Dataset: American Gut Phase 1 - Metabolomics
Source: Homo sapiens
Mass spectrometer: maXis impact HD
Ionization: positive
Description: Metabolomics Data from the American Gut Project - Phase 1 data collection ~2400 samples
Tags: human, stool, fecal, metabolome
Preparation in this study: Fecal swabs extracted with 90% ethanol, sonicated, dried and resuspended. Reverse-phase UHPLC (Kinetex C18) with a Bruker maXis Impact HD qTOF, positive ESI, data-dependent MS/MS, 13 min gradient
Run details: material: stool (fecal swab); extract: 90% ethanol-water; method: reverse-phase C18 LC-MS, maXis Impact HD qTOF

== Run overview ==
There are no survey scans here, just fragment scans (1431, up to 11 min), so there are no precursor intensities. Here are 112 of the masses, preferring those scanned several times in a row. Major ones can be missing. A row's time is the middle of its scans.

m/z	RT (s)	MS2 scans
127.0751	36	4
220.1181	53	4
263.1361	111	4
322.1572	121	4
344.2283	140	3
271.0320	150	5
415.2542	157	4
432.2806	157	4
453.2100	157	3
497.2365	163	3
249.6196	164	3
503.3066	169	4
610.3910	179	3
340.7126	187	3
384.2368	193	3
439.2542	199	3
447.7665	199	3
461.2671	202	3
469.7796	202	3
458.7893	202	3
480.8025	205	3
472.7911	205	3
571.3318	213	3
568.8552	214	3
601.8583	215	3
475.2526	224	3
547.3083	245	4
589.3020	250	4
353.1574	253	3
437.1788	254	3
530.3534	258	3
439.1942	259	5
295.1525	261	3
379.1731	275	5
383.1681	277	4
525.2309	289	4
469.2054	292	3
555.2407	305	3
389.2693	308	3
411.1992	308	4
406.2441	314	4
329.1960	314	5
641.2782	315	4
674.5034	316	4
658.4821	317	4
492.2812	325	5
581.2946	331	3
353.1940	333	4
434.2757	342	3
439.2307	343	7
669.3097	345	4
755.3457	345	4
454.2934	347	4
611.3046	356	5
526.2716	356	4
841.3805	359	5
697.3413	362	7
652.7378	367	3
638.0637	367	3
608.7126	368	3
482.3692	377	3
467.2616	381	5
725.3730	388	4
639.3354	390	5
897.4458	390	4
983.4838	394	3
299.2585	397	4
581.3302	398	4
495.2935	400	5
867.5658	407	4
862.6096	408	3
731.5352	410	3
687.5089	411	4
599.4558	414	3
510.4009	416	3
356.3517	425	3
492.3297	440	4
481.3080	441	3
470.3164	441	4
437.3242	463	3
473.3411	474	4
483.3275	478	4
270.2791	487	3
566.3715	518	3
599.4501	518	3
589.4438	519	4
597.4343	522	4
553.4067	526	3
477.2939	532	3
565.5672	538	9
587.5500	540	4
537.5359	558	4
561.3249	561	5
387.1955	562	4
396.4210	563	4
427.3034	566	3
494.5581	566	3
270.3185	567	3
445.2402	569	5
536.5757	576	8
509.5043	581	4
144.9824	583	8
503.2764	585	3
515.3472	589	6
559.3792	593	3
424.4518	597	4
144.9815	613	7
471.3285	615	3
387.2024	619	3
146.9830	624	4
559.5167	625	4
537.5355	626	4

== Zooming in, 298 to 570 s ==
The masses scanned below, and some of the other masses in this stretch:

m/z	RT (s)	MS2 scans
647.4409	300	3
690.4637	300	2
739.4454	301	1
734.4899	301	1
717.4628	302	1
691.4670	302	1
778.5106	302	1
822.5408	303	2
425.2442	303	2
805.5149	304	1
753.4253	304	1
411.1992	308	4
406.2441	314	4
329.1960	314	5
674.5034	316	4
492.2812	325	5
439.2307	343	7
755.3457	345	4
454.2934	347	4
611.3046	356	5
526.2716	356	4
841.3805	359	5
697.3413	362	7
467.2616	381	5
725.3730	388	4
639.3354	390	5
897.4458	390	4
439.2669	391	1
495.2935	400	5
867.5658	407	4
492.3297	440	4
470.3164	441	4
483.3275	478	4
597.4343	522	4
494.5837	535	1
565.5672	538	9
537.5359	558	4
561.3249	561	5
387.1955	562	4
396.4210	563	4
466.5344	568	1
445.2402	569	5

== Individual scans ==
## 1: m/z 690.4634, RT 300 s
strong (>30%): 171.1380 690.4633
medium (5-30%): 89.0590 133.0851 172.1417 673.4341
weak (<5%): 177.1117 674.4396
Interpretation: Likely CCCCCCCC(=O)OCCOCCOCCOCCOCCOCCOCCOCCOCCOCCOCCOCCO (C32H64O14, [M+NH4]+). Confidence 0.78. Likely class: Fatty Acyls.
Peaks:
  89.0590 C4H9O2+ (*CCOCCO)
  133.0851 C6H13O3+ (*CCOCCOCCO)
  171.1380 C10H19O2+ (*CCOC(=O)CCCCCCC)
  673.4341 C32H65O14+ loss of NH3
  690.4633 C32H68NO14+ (precursor)
Possible structures for C32H64O14 [M+NH4]+ (probability):
  CCCCCCCC(=O)OCCOCCOCCOCCOCCOCCOCCOCCOCCOCCOCCOCCO 0.78
  other 0.22

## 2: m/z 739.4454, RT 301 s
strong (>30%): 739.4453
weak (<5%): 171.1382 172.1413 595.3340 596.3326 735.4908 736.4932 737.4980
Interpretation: Tentative composition C34H68NaO15+.

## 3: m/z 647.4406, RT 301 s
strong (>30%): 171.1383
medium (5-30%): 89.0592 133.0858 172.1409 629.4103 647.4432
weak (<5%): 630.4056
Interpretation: By mass alone: 171.1383 C10H19O2+, 89.0592 C4H9O2+.

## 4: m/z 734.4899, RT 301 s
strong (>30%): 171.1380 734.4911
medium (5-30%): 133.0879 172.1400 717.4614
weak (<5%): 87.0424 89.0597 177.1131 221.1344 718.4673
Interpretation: Likely CCCCCCCC(=O)OCCOCCOCCOCCOCCOCCOCCOCCOCCOCCOCCOCCOCCO (C34H68O15, [M+NH4]+). Confidence 0.74. Likely class: Fatty Acyls.
Peaks:
  89.0597 C4H9O2+ (*CCOCCO)
  171.1380 C10H19O2+ (*CCOC(=O)CCCCCCC)
  717.4614 C34H69O15+ loss of NH3
  734.4911 C34H72NO15+ (precursor)
Possible structures for C34H68O15 [M+NH4]+ (probability):
  CCCCCCCC(=O)OCCOCCOCCOCCOCCOCCOCCOCCOCCOCCOCCOCCOCCO 0.74
  CCCCC(CC)C(=O)OCCOCCOCCOCCOCCOCCOCCOCCOCCOCCOCCOCCOCCO 0.04
  other 0.22

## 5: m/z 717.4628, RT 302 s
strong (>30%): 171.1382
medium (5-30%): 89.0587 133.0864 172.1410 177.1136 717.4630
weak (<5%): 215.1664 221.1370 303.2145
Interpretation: Elutes with scan 4, and together they fit one molecule, C34H68O15, as [M+NH4]+ there and [M+H]+ here. Likely CCCCCCCC(=O)OCCOCCOCCOCCOCCOCCOCCOCCOCCOCCOCCOCCOCCO (C34H68O15, [M+H]+). Confidence 0.74. Likely class: Fatty Acyls.
Peaks:
  89.0587 C4H9O2+ (*CCOCCO)
  133.0864 C6H13O3+ (*CCOCCOCCO)
  171.1382 C10H19O2+ (*CCOC(=O)CCCCCCC)
  303.2145 C16H31O5+ (*CCOCCOCCOCCOC(=O)CCCCCCC)
  717.4630 C34H69O15+ (precursor)
Possible structures for C34H68O15 [M+H]+ (probability):
  CCCCCCCC(=O)OCCOCCOCCOCCOCCOCCOCCOCCOCCOCCOCCOCCOCCO 0.74
  other 0.26

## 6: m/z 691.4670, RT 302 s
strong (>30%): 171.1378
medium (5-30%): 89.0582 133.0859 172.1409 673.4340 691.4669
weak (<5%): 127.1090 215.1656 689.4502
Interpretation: Likely CCCCCCCC(=O)OCCOCCOCCOCCOCCOCCOCCOCCOCCOCCOCCOCCO (C32H64O14, [M+NH4]+). Confidence 0.70. Likely class: Fatty Acyls. The selected precursor is its M+1 isotope peak.

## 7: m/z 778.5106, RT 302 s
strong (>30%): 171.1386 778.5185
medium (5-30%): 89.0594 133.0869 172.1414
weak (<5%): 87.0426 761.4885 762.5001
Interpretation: Tentative composition C36H76NO16+. This ion alone may not settle the call. Confidence 0.57.
Peaks:
  89.0594 C4H9O2+
  171.1386 C10H19O2+
  778.5185 C36H76NO16+ (precursor)

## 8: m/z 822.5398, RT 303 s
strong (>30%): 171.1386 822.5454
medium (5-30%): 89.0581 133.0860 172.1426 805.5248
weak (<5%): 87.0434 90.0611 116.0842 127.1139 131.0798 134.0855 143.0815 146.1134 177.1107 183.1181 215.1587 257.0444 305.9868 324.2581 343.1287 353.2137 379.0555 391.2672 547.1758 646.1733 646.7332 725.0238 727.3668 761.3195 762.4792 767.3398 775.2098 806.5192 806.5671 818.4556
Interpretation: Tentative composition C38H80NO17+. This ion alone may not settle the call. Confidence 0.63.
Peaks:
  87.0434 C4H7O2+
  133.0860 C6H13O3+
  171.1386 C10H19O2+
  822.5454 C38H80NO17+ (precursor)

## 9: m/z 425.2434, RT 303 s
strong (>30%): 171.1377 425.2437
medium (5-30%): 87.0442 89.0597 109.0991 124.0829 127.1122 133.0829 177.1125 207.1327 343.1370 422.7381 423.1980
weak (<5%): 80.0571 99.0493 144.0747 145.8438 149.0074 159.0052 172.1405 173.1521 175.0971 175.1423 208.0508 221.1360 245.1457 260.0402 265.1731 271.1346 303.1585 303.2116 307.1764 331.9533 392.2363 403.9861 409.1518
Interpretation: By mass alone: 127.1122 C8H15O+, 89.0597 C4H9O2+, 87.0442 C4H7O2+. Possible markers: 89.0597 (polyethylene glycol unit).

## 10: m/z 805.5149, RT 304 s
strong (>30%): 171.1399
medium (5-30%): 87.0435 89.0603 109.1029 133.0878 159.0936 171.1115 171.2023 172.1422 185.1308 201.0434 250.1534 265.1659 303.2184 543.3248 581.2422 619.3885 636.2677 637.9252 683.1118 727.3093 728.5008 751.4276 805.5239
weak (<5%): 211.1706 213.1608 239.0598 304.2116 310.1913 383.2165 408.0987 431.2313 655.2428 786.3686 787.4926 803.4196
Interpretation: Tentative composition C38H77O17+. A better scan would help confirm this. Some main peaks are unassigned, so the spectrum may be mixed.

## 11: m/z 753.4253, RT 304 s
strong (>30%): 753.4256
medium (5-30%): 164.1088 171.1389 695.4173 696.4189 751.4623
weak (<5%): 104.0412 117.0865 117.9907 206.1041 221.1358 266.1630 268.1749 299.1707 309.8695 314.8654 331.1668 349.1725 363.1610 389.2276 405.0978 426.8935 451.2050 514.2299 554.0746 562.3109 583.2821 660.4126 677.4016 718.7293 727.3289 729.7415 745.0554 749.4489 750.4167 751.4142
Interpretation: Tentative composition C34H66NaO16+. This ion alone may not settle the call.

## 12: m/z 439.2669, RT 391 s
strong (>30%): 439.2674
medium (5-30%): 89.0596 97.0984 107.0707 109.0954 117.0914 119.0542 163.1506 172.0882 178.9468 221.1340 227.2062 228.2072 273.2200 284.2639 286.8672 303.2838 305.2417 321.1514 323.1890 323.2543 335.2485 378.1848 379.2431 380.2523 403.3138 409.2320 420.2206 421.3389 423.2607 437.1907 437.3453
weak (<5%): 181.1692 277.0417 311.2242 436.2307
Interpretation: By mass alone: 117.0914 C6H13O2+, 107.0707 C4H11O3+, 89.0596 C4H9O2+. Possible markers: 89.0596 (polyethylene glycol unit).

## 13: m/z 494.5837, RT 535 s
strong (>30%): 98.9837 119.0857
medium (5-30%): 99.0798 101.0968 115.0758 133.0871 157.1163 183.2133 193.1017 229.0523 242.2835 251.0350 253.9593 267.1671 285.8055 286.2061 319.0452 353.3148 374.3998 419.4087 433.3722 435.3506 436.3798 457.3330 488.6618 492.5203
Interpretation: By mass alone: 119.0857 C9H11+, 115.0758 C6H11O2+, 101.0968 C6H13O+.

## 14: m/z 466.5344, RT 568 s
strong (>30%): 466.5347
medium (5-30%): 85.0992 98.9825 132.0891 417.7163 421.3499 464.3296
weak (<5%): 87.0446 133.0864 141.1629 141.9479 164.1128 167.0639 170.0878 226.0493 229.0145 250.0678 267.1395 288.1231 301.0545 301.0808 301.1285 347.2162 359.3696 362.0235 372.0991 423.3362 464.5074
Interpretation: By mass alone: 141.1629 C10H21+, 133.0864 C6H13O3+, 87.0446 C4H7O2+. Possible markers: 133.0864 (polyethylene glycol unit).

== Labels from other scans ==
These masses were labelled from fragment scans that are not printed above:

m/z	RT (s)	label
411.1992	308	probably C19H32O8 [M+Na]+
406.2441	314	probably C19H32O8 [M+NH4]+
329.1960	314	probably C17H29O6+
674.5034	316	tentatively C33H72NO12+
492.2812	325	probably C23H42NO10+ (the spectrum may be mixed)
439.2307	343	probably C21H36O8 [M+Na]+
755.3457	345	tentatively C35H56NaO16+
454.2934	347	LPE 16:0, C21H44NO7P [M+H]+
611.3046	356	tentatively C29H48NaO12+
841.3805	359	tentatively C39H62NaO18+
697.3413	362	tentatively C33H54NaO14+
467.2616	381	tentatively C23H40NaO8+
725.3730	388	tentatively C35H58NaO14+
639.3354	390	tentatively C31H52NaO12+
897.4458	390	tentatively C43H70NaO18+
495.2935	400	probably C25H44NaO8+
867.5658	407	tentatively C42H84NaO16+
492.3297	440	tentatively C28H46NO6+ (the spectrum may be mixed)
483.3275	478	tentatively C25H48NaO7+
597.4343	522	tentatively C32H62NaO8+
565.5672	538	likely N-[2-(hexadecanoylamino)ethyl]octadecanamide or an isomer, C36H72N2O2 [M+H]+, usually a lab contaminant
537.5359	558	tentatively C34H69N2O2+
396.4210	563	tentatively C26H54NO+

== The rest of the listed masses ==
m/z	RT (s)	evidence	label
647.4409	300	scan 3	unlabelled
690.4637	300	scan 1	likely CCCCCCCC(=O)OCCOCCOCCOCCOCCOCCOCCOCCOCCOCCOCCOCCO, C32H64O14 [M+NH4]+, usually a lab contaminant
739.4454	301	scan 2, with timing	probably [M+Na]+ of the molecule that gives 717.4628 (C34H68O15), usually a lab contaminant
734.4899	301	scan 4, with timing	probably [M+NH4]+ of the molecule that gives 717.4628 (C34H68O15), usually a lab contaminant
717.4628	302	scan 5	likely CCCCCCCC(=O)OCCOCCOCCOCCOCCOCCOCCOCCOCCOCCOCCOCCOCCO, C34H68O15 [M+H]+, usually a lab contaminant
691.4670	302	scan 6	perhaps an isotope peak of C32H68NO14+
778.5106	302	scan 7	tentatively C36H76NO16+, in a PEG-type series, so probably a contaminant
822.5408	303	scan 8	tentatively C38H80NO17+, in a PEG-type series, so probably a contaminant
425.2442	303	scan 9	unlabelled
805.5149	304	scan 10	tentatively C38H77O17+ (the spectrum may be mixed)
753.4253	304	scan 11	tentatively C34H66NaO16+
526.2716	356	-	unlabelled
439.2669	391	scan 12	unlabelled
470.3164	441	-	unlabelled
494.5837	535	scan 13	unlabelled
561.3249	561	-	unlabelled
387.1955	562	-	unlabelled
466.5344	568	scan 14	unlabelled
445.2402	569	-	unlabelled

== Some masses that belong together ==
- At 302 s, 3 masses probably come from one molecule, likely CCCCCCCC(=O)OCCOCCOCCOCCOCCOCCOCCOCCOCCOCCOCCOCCOCCO (C34H68O15), usually a lab contaminant: 717.4628 [M+H]+, 739.4454 [M+Na]+ and 734.4899 [M+NH4]+.